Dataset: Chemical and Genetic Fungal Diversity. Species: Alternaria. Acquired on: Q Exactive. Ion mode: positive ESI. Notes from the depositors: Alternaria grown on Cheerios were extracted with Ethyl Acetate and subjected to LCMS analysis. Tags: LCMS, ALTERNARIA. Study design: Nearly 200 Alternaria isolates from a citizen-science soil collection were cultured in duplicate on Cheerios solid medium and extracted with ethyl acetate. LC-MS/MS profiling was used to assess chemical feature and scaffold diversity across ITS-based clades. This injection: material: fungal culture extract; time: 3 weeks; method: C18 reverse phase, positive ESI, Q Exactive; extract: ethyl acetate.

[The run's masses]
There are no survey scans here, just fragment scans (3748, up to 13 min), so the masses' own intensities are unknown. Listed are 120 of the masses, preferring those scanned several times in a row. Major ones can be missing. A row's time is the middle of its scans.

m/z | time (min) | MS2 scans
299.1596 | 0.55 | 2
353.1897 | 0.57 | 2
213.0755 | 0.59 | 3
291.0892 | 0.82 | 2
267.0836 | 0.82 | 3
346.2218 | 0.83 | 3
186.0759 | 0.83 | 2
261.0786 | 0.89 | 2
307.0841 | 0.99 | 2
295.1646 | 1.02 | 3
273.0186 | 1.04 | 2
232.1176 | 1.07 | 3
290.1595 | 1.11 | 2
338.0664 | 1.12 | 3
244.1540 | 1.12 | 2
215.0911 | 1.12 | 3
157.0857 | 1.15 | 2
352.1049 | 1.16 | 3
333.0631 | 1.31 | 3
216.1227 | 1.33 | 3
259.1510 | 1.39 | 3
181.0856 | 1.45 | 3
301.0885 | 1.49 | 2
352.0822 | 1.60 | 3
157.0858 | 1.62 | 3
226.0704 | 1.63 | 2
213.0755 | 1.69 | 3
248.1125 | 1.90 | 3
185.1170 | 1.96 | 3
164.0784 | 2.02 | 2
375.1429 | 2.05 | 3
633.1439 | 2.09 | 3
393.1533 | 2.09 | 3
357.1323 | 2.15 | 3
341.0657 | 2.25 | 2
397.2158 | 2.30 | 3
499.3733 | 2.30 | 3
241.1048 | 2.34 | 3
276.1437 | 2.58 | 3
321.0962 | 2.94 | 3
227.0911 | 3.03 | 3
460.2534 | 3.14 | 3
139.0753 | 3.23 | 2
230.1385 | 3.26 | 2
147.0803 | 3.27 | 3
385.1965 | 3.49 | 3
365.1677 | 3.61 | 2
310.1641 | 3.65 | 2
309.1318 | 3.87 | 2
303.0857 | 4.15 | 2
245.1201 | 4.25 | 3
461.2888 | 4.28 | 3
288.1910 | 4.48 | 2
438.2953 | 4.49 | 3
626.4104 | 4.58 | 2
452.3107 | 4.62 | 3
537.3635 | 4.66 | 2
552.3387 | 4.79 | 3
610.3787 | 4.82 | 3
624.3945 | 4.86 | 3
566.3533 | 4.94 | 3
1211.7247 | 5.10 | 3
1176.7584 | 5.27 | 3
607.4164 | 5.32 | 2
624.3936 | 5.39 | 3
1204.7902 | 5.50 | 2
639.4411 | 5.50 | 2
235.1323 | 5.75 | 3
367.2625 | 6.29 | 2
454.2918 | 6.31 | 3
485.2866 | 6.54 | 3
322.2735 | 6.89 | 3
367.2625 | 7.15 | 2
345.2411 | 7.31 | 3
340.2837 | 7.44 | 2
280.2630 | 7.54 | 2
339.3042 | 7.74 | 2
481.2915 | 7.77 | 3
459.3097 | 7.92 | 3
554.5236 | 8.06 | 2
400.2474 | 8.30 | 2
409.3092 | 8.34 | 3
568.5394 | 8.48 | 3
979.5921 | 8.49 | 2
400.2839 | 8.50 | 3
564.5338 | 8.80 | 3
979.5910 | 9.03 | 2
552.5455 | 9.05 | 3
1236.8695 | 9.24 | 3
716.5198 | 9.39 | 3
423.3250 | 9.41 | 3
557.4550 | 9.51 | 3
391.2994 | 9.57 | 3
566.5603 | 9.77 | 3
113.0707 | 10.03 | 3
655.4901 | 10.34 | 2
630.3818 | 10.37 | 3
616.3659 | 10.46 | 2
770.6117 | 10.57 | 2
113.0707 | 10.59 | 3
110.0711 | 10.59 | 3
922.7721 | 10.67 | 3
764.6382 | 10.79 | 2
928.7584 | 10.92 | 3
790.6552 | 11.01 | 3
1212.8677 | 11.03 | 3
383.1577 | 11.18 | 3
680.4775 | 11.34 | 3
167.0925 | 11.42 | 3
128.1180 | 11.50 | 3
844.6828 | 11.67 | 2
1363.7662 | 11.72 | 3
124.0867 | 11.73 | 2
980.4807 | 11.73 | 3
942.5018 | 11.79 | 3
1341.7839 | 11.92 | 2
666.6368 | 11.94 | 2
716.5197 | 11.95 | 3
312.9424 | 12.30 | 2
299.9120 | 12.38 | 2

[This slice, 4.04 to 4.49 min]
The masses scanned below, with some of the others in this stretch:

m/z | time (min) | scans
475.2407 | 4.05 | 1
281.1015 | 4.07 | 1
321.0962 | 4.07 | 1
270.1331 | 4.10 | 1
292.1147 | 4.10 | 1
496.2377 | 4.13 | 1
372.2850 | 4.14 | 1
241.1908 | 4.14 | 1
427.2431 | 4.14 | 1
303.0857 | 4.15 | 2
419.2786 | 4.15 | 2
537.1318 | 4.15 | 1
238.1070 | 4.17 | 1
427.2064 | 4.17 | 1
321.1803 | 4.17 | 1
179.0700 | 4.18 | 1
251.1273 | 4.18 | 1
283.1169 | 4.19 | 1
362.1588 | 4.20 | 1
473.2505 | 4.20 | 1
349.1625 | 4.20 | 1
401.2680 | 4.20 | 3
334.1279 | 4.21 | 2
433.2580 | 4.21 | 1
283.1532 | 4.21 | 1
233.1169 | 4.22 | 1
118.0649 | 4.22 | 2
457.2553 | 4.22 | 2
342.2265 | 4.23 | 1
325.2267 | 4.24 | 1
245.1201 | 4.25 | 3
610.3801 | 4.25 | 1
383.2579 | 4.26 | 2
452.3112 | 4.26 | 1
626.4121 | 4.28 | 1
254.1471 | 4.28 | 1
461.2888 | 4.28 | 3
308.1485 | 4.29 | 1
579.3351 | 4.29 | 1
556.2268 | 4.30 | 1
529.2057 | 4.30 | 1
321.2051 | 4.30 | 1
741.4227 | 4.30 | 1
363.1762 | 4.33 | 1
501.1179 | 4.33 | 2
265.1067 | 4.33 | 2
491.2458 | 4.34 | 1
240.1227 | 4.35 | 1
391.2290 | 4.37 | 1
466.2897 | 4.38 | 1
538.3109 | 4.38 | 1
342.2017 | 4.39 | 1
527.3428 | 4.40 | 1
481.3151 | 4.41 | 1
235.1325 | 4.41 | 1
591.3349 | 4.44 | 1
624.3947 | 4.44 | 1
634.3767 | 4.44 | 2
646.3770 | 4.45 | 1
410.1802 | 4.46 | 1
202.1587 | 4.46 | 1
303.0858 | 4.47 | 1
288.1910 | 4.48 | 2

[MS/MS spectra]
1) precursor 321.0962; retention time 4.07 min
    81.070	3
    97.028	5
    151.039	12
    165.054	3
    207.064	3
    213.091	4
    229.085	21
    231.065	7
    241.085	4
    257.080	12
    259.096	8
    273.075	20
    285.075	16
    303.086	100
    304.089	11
[M+H]+ of C16H16O7; a weak lead is barceloneic acid A, COc1cc(O)c(Oc2cc(C)cc(O)c2C(=O)O)c(CO)c1 or something close to it. Likely class: Benzene and substituted derivatives.
Fragment ions:
- 97.028 C5H5O2+
- 151.039 C8H7O3+
- 213.091 C14H13O2+
- 229.085 C14H13O3+
- 231.065 C13H11O4+
- 257.080 C15H13O4+
- 259.096 C15H15O4+
- 273.075 C15H13O5+
- 285.075 C16H13O5+
- 303.086 C16H15O6+

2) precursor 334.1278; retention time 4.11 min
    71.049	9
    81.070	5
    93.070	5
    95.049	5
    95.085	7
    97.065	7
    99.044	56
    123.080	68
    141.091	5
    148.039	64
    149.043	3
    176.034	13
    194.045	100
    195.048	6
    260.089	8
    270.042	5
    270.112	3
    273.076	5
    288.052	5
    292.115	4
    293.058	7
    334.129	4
Composition C17H20NO6+; not identified further.
Fragment ions:
- 71.049 C4H7O+
- 81.070 C6H9+
- 93.070 C7H9+
- 95.049 C6H7O+
- 95.085 C7H11+
- 97.065 C6H9O+
- 99.044 C5H7O2+
- 123.080 C8H11O+
- 141.091 C8H13O2+
- 148.039 C8H6NO2+
- 176.034 C9H6NO3+
- 194.045 C9H8NO4+
- 273.076 C15H13O5+
- 334.129 C17H20NO6+ (precursor)

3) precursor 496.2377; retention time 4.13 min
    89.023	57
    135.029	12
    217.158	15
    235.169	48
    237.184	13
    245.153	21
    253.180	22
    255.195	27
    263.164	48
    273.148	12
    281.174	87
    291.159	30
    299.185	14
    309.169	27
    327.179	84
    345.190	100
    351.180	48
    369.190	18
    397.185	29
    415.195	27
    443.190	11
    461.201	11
Losses from the precursor: H2O + NH3 to 461.201. Fragments with one fitting formula: 89.023 C3H5O3+.

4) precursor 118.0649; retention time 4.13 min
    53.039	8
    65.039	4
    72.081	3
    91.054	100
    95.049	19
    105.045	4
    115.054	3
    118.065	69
Composition C8H8N+; not identified further.
Fragment ions:
- 53.039 C4H5+
- 91.054 C7H7+
- 118.065 C8H8N+ (precursor)

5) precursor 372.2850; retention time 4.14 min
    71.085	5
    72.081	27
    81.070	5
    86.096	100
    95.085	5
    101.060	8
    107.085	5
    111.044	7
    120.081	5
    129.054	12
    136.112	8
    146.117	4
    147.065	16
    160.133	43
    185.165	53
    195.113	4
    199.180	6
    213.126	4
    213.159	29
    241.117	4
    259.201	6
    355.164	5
Ion C19H38N3O4+, likely [M+H]+ of C19H37N3O4; structure open. Likely class: Polypeptides.
Fragment ions:
- 71.085 C5H11+
- 72.081 C4H10N+
- 81.070 C6H9+
- 86.096 C5H12N+
- 95.085 C7H11+
- 101.060 C5H9O2+
- 107.085 C8H11+
- 111.044 C6H7O2+
- 120.081 C8H10N+
- 129.054 C6H9O3+
- 136.112 C9H14N+
- 146.117 C7H16NO2+
- 147.065 C6H11O4+
- 160.133 C8H18NO2+
- 185.165 C10H21N2O+
- 195.113 C10H15N2O2+
- 199.180 C11H23N2O+
- 213.159 C11H21N2O2+
- 259.201 C13H27N2O3+

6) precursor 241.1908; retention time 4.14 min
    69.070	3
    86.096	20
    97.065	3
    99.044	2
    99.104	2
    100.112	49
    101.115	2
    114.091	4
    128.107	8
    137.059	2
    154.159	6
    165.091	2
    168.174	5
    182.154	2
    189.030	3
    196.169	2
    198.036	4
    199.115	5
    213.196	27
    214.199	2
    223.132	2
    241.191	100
Composition C13H25N2O2+; not identified further. Likely class: Carboxylic acids and derivatives.
Fragment ions:
- 69.070 C5H9+
- 86.096 C5H12N+
- 97.065 C6H9O+
- 99.044 C5H7O2+
- 100.112 C6H14N+
- 114.091 C6H12NO+
- 128.107 C7H14NO+
- 154.159 C10H20N+
- 168.174 C11H22N+
- 182.154 C11H20NO+
- 196.169 C12H22NO+
- 213.196 C12H25N2O+
- 241.191 C13H25N2O2+ (precursor)

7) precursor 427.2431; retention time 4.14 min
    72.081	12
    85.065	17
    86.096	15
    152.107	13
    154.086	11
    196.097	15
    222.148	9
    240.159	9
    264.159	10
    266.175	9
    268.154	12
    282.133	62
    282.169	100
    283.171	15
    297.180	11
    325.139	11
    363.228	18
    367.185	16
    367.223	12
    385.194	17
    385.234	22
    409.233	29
Ion C21H35N2O7+, likely [M+H]+ of C21H34N2O7; structure open. Likely class: Carboxylic acids and derivatives.
Fragment ions:
- 72.081 C4H10N+
- 85.065 C5H9O+
- 86.096 C5H12N+
- 152.107 C9H14NO+
- 154.086 C8H12NO2+
- 196.097 C10H14NO3+
- 222.148 C13H20NO2+
- 240.159 C13H22NO3+
- 264.159 C15H22NO3+
- 266.175 C15H24NO3+
- 268.154 C14H22NO4+
- 282.133 C14H20NO5+
- 282.169 C15H24NO4+
- 297.180 C15H25N2O4+
- 325.139 C15H21N2O6+
- 363.228 C20H31N2O4+
- 367.185 C18H27N2O6+
- 367.223 C19H31N2O5+
- 385.234 C19H33N2O6+
- 409.233 C21H33N2O6+

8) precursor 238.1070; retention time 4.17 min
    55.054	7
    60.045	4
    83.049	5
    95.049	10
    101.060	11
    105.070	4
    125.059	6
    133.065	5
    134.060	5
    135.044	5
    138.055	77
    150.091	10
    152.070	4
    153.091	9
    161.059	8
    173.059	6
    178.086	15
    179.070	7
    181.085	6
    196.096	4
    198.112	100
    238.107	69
Composition C12H16NO4+; not identified further.
Fragment ions:
- 55.054 C4H7+
- 83.049 C5H7O+
- 95.049 C6H7O+
- 101.060 C5H9O2+
- 125.059 C7H9O2+
- 133.065 C9H9O+
- 134.060 C8H8NO+
- 135.044 C8H7O2+
- 138.055 C7H8NO2+
- 150.091 C9H12NO+
- 152.070 C8H10NO2+
- 153.091 C9H13O2+
- 161.059 C10H9O2+
- 173.059 C11H9O2+
- 178.086 C10H12NO2+
- 179.070 C10H11O3+
- 181.085 C10H13O3+
- 238.107 C12H16NO4+ (precursor)

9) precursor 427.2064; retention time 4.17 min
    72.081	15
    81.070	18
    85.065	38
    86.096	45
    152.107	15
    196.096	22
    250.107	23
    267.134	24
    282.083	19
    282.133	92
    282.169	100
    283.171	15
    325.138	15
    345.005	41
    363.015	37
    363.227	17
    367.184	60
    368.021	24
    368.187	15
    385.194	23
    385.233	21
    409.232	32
Losses from the precursor: C2H4O2 to 367.184. Fragments with one fitting formula: 152.107 C9H14NO+, 86.096 C5H12N+, 85.065 C5H9O+, 81.070 C6H9+, 72.081 C4H10N+. Often a marker: 86.096 (leucine or isoleucine immonium); isomers are possible.

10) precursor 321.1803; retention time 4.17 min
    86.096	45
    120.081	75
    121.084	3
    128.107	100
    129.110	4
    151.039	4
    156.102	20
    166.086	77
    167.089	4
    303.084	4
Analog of Valylphenylalanine (CC(C)C(N)C(=O)NC(Cc1ccccc1)C(=O)O); mass difference +56.0262, +C3H4O. (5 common, 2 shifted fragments) Likely C17H24N2O4, observed as [M+H]+. Treat the relationship as a lead only.
Fragment ions:
- 120.081 C8H10N+
- 128.107 C7H14NO+
- 166.086 C9H12NO2+

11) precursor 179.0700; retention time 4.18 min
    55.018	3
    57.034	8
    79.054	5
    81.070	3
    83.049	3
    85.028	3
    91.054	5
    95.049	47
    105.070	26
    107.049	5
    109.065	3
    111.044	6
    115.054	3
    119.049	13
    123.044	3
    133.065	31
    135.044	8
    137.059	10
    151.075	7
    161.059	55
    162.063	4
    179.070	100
Ion C10H11O3+, likely [M+H]+ of C10H10O3; structure open.
Fragment ions:
- 55.018 C3H3O+
- 57.034 C3H5O+
- 79.054 C6H7+
- 81.070 C6H9+
- 83.049 C5H7O+
- 85.028 C4H5O2+
- 91.054 C7H7+
- 95.049 C6H7O+
- 105.070 C8H9+
- 107.049 C7H7O+
- 109.065 C7H9O+
- 111.044 C6H7O2+
- 115.054 C9H7+
- 119.049 C8H7O+
- 123.044 C7H7O2+
- 133.065 C9H9O+
- 135.044 C8H7O2+
- 137.059 C8H9O2+
- 151.075 C9H11O2+
- 161.059 C10H9O2+
- 179.070 C10H11O3+ (precursor)

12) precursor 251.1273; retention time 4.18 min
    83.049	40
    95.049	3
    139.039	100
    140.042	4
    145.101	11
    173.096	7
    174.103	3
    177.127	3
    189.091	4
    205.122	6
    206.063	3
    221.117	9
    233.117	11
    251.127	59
Composition C14H19O4+; not identified further. Likely class: Pyrans.
Fragment ions:
- 83.049 C5H7O+
- 139.039 C7H7O3+
- 145.101 C11H13+
- 173.096 C12H13O+
- 205.122 C13H17O2+
- 221.117 C13H17O3+
- 233.117 C14H17O3+
- 251.127 C14H19O4+ (precursor)

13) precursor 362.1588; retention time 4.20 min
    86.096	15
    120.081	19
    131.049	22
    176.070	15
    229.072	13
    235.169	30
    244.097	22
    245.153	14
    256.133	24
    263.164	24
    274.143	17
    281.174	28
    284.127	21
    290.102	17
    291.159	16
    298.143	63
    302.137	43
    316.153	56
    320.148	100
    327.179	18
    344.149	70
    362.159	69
Ion C19H24NO6+, likely [M+H]+ of C19H23NO6; structure open.
Fragment ions:
- 86.096 C5H12N+
- 120.081 C8H10N+
- 131.049 C9H7O+
- 176.070 C10H10NO2+
- 229.072 C13H11NO3+•
- 244.097 C14H14NO3+
- 245.153 C16H21O2+
- 256.133 C16H18NO2+
- 263.164 C16H23O3+
- 274.143 C16H20NO3+
- 284.127 C17H18NO3+
- 290.102 C15H16NO5+
- 291.159 C17H23O4+
- 298.143 C18H20NO3+
- 302.137 C17H20NO4+
- 316.153 C18H22NO4+
- 320.148 C17H22NO5+
- 344.149 C19H22NO5+
- 362.159 C19H24NO6+ (precursor)

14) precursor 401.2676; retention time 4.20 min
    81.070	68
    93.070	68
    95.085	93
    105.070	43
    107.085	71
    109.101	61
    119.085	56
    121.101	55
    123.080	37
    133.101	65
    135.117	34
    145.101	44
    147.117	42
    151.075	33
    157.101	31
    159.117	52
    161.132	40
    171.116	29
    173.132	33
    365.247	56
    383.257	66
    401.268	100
Composition C25H37O4+; not identified further.
Fragment ions:
- 81.070 C6H9+
- 93.070 C7H9+
- 95.085 C7H11+
- 105.070 C8H9+
- 107.085 C8H11+
- 109.101 C8H13+
- 119.085 C9H11+
- 121.101 C9H13+
- 123.080 C8H11O+
- 133.101 C10H13+
- 135.117 C10H15+
- 145.101 C11H13+
- 147.117 C11H15+
- 151.075 C9H11O2+
- 157.101 C12H13+
- 159.117 C12H15+
- 161.132 C12H17+
- 171.116 C13H15+
- 173.132 C13H17+
- 365.247 C25H33O2+
- 383.257 C25H35O3+
- 401.268 C25H37O4+ (precursor)

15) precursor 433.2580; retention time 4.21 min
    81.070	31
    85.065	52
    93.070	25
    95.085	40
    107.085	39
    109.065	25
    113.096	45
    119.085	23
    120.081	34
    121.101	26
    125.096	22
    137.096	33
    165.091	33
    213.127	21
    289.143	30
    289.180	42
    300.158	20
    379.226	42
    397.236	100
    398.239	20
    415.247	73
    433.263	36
Level 4: C25H37O6+.
Fragment ions:
- 81.070 C6H9+
- 85.065 C5H9O+
- 93.070 C7H9+
- 95.085 C7H11+
- 107.085 C8H11+
- 109.065 C7H9O+
- 113.096 C7H13O+
- 119.085 C9H11+
- 121.101 C9H13+
- 125.096 C8H13O+
- 137.096 C9H13O+
- 165.091 C10H13O2+
- 213.127 C15H17O+
- 289.143 C17H21O4+
- 289.180 C18H25O3+
- 379.226 C25H31O3+
- 397.236 C25H33O4+
- 415.247 C25H35O5+

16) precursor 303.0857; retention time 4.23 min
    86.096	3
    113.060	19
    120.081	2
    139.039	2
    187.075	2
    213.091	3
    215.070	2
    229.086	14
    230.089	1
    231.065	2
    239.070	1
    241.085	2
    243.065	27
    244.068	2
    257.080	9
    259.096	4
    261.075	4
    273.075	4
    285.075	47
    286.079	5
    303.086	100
Elutes with scan 1, and together they fit one molecule, C16H16O7, as [M+H]+ there and [M+H-H2O]+ here. So this ion is probably C16H15O6+.
Fragment ions:
- 113.060 C6H9O2+
- 213.091 C14H13O2+
- 215.070 C13H11O3+
- 229.086 C14H13O3+
- 231.065 C13H11O4+
- 241.085 C15H13O3+
- 243.065 C14H11O4+
- 257.080 C15H13O4+
- 259.096 C15H15O4+
- 261.075 C14H13O5+
- 273.075 C15H13O5+
- 285.075 C16H13O5+
- 303.086 C16H15O6+ (precursor)

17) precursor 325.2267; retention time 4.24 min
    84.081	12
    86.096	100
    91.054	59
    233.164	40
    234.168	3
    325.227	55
[M]+ of Denatonium (C21H29N2O); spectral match. CC[N+](CC)(CC(=O)Nc1c(C)cccc1C)Cc1ccccc1 Isomers are not excluded. Compound class: Organic acids and derivatives > Carboxylic acids and derivatives.
Fragment ions:
- 84.081 C5H10N+
- 86.096 C5H12N+
- 91.054 C7H7+ benzyl/tropylium
- 233.164 C14H21N2O+
- 325.227 C21H29N2O+ (precursor)

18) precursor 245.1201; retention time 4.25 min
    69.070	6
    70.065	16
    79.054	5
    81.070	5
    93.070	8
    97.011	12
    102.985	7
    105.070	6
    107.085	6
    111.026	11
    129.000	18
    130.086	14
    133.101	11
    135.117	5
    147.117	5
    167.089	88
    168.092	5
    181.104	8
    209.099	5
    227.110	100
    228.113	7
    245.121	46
Level 4: C12H21O3S+.
Fragment ions:
- 69.070 C5H9+
- 79.054 C6H7+
- 81.070 C6H9+
- 93.070 C7H9+
- 97.011 C5H5S+
- 102.985 C3H3O2S+
- 105.070 C8H9+
- 107.085 C8H11+
- 111.026 C6H7S+
- 129.000 C5H5O2S+
- 133.101 C10H13+
- 135.117 C10H15+
- 147.117 C11H15+
- 167.089 C10H15S+
- 181.104 C11H17S+
- 209.099 C12H17OS+
- 227.110 C12H19O2S+
- 245.121 C12H21O3S+ (precursor)

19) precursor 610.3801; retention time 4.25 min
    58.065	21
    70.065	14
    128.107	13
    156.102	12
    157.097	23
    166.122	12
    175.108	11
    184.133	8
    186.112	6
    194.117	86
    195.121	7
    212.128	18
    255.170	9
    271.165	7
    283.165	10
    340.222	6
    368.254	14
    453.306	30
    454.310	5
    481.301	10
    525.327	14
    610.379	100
Ion C30H52N5O8+, likely [M+H]+ of C30H51N5O8; structure open. Likely class: Peptidomimetics.
Fragment ions:
- 58.065 C3H8N+
- 70.065 C4H8N+
- 128.107 C7H14NO+
- 156.102 C8H14NO2+
- 157.097 C7H13N2O2+
- 166.122 C10H16NO+
- 175.108 C7H15N2O3+
- 184.133 C10H18NO2+
- 186.112 C9H16NO3+
- 194.117 C11H16NO2+
- 212.128 C11H18NO3+
- 255.170 C13H23N2O3+
- 271.165 C13H23N2O4+
- 283.165 C14H23N2O4+
- 340.222 C17H30N3O4+
- 368.254 C19H34N3O4+
- 453.306 C23H41N4O5+
- 481.301 C24H41N4O6+
- 525.327 C26H45N4O7+
- 610.379 C30H52N5O8+ (precursor)

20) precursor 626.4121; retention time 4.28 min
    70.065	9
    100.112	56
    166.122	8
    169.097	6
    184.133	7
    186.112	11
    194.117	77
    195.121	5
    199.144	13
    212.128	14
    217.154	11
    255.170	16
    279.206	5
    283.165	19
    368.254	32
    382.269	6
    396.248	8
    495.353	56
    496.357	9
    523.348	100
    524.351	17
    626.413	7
Ion C31H56N5O8+, likely [M+H]+ of C31H55N5O8; structure open. Likely class: Peptidomimetics.
Fragment ions:
- 70.065 C4H8N+
- 100.112 C6H14N+
- 166.122 C10H16NO+
- 169.097 C8H13N2O2+
- 184.133 C10H18NO2+
- 186.112 C9H16NO3+
- 194.117 C11H16NO2+
- 199.144 C10H19N2O2+
- 212.128 C11H18NO3+
- 217.154 C10H21N2O3+
- 255.170 C13H23N2O3+
- 279.206 C16H27N2O2+
- 283.165 C14H23N2O4+
- 368.254 C19H34N3O4+
- 382.269 C20H36N3O4+
- 396.248 C20H34N3O5+
- 495.353 C26H47N4O5+
- 523.348 C27H47N4O6+
- 626.413 C31H56N5O8+ (precursor)

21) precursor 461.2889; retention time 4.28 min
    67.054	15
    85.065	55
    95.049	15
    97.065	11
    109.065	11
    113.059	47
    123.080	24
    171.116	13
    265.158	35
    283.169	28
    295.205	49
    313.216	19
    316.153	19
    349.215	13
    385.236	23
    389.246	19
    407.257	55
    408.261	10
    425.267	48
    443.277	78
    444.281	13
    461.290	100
Composition C27H41O6+; not identified further.
Fragment ions:
- 67.054 C5H7+
- 85.065 C5H9O+
- 95.049 C6H7O+
- 97.065 C6H9O+
- 109.065 C7H9O+
- 113.059 C6H9O2+
- 123.080 C8H11O+
- 171.116 C13H15+
- 283.169 C19H23O2+
- 295.205 C21H27O+
- 313.216 C21H29O2+
- 349.215 C24H29O2+
- 385.236 C24H33O4+
- 389.246 C27H33O2+
- 407.257 C27H35O3+
- 425.267 C27H37O4+
- 443.277 C27H39O5+
- 461.290 C27H41O6+ (precursor)

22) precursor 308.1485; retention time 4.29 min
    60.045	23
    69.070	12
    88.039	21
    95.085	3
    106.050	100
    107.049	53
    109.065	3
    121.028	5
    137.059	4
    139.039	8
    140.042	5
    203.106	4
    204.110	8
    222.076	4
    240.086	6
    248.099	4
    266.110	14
Ion C16H22NO5+, likely [M+H]+ of C16H21NO5; structure open.
Possible structures for C16H21NO5 [M+H]+ (probability):
- CC(C)=CCOc1ccc(CC(=O)NC(CO)C(=O)O)cc1 (in silico) (0.21)
- something else (0.79)
Fragment ions:
- 60.045 C2H6NO+
- 69.070 C5H9+
- 88.039 C3H6NO2+
- 106.050 C3H8NO3+
- 107.049 C7H7O+
- 121.028 C7H5O2+
- 137.059 C8H9O2+
- 139.039 C7H7O3+
- 240.086 C11H14NO5+

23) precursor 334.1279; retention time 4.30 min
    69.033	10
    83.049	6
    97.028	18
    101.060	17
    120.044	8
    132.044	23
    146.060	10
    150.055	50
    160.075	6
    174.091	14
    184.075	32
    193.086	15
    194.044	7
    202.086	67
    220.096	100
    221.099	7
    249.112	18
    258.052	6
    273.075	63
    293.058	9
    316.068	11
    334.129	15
Ion C17H20NO6+; neutral C17H19NO6, RDBE 9; structure open.
Fragment ions:
- 69.033 C4H5O+
- 83.049 C5H7O+
- 97.028 C5H5O2+
- 101.060 C5H9O2+
- 120.044 C7H6NO+
- 132.044 C8H6NO+
- 146.060 C9H8NO+
- 150.055 C8H8NO2+
- 160.075 C10H10NO+
- 174.091 C11H12NO+
- 184.075 C12H10NO+
- 193.086 C11H13O3+
- 194.044 C9H8NO4+
- 202.086 C12H12NO2+
- 220.096 C12H14NO3+
- 249.112 C14H17O4+
- 273.075 C15H13O5+
- 334.129 C17H20NO6+ (precursor)

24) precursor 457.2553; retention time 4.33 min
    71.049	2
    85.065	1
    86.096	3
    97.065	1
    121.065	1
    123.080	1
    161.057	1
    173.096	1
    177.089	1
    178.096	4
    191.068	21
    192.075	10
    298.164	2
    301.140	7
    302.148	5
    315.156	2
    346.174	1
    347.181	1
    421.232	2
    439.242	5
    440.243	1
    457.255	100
Fragments with one fitting formula: 123.080 C8H11O+, 121.065 C8H9O+, 86.096 C5H12N+, 71.049 C4H7O+.

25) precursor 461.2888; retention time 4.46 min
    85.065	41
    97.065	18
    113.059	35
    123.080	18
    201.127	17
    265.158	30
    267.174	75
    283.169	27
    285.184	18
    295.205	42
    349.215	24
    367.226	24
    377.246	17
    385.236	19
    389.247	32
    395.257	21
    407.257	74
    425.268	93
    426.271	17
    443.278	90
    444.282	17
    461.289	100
Composition C27H41O6+; not identified further.
Fragment ions:
- 85.065 C5H9O+
- 97.065 C6H9O+
- 113.059 C6H9O2+
- 123.080 C8H11O+
- 201.127 C14H17O+
- 267.174 C19H23O+
- 283.169 C19H23O2+
- 285.184 C19H25O2+
- 295.205 C21H27O+
- 349.215 C24H29O2+
- 367.226 C24H31O3+
- 377.246 C26H33O2+
- 385.236 C24H33O4+
- 389.247 C27H33O2+
- 395.257 C26H35O3+
- 407.257 C27H35O3+
- 425.268 C27H37O4+
- 443.278 C27H39O5+
- 461.289 C27H41O6+ (precursor)

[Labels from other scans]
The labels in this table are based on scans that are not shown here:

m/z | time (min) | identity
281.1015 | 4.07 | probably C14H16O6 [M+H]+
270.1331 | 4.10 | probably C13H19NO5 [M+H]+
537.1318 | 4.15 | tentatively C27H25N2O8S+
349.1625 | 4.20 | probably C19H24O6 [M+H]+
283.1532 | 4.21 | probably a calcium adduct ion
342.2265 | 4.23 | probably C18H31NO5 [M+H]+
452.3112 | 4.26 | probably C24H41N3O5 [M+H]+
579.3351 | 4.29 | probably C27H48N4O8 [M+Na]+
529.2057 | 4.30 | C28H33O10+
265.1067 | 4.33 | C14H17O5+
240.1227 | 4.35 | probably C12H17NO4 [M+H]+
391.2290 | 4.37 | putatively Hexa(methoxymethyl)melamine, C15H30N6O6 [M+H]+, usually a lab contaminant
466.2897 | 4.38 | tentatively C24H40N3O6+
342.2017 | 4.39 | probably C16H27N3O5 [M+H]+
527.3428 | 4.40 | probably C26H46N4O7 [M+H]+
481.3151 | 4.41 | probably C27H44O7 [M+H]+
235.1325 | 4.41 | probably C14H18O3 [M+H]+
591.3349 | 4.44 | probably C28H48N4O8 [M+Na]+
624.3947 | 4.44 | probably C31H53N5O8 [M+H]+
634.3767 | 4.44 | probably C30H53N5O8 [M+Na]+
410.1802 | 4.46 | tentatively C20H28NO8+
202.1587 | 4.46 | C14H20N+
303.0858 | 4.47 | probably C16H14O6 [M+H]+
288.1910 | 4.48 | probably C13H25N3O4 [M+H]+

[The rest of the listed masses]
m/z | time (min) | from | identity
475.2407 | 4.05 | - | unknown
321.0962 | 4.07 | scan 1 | tentatively barceloneic acid A or an isomer, C16H16O7 [M+H]+
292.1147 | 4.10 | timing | probably [M+Na]+ of the molecule that gives 270.1331 (C13H19NO5)
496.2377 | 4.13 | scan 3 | unknown
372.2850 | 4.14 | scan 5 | probably C19H37N3O4 [M+H]+
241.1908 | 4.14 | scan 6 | C13H25N2O2+
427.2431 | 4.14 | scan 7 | probably C21H34N2O7 [M+H]+
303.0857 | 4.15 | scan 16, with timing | probably [M+H-H2O]+ of the molecule that gives 321.0962 (tentatively barceloneic acid A or an isomer)
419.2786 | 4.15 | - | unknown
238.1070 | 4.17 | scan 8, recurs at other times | C12H16NO4+ (perhaps background, or a peak's tail)
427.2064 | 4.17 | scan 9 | unknown
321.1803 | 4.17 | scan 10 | probably C17H24N2O4 [M+H]+
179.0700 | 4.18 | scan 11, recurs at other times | probably C10H10O3 [M+H]+ (perhaps background, or a peak's tail)
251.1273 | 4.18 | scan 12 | C14H19O4+
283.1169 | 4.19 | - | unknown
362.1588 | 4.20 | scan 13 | probably C19H23NO6 [M+H]+
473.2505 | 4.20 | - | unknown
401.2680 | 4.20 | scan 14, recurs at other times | C25H37O4+ (perhaps background, or a peak's tail)
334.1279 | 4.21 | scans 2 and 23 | C17H20NO6+
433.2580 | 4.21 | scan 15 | C25H37O6+
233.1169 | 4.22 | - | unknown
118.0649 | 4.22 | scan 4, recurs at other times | C8H8N+ (perhaps background, or a peak's tail)
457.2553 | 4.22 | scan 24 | unknown
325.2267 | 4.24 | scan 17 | putatively Denatonium, C21H29N2O [M]+, usually a lab contaminant
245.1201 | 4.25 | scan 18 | C12H21O3S+
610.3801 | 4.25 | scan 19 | probably C30H51N5O8 [M+H]+
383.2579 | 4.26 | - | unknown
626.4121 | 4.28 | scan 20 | probably C31H55N5O8 [M+H]+
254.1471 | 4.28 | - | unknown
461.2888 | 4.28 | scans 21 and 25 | C27H41O6+
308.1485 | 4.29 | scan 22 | probably C16H21NO5 [M+H]+
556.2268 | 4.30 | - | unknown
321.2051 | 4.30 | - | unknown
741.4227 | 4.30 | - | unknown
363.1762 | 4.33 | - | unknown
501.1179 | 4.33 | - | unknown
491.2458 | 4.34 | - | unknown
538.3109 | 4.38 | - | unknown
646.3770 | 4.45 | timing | probably [M+Na]+ of the molecule that gives 624.3947 (C31H53N5O8)

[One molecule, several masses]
- At 4.07 min, 2 masses probably come from one molecule, tentatively barceloneic acid A or an isomer (C16H16O7): 321.0962 [M+H]+ and 303.0857 [M+H-H2O]+.
- At 4.10 min, 2 masses probably come from one molecule, C13H19NO5: 270.1331 [M+H]+ and 292.1147 [M+Na]+.
- At 4.44 min, 2 masses probably come from one molecule, C31H53N5O8: 624.3947 [M+H]+ and 646.3770 [M+Na]+.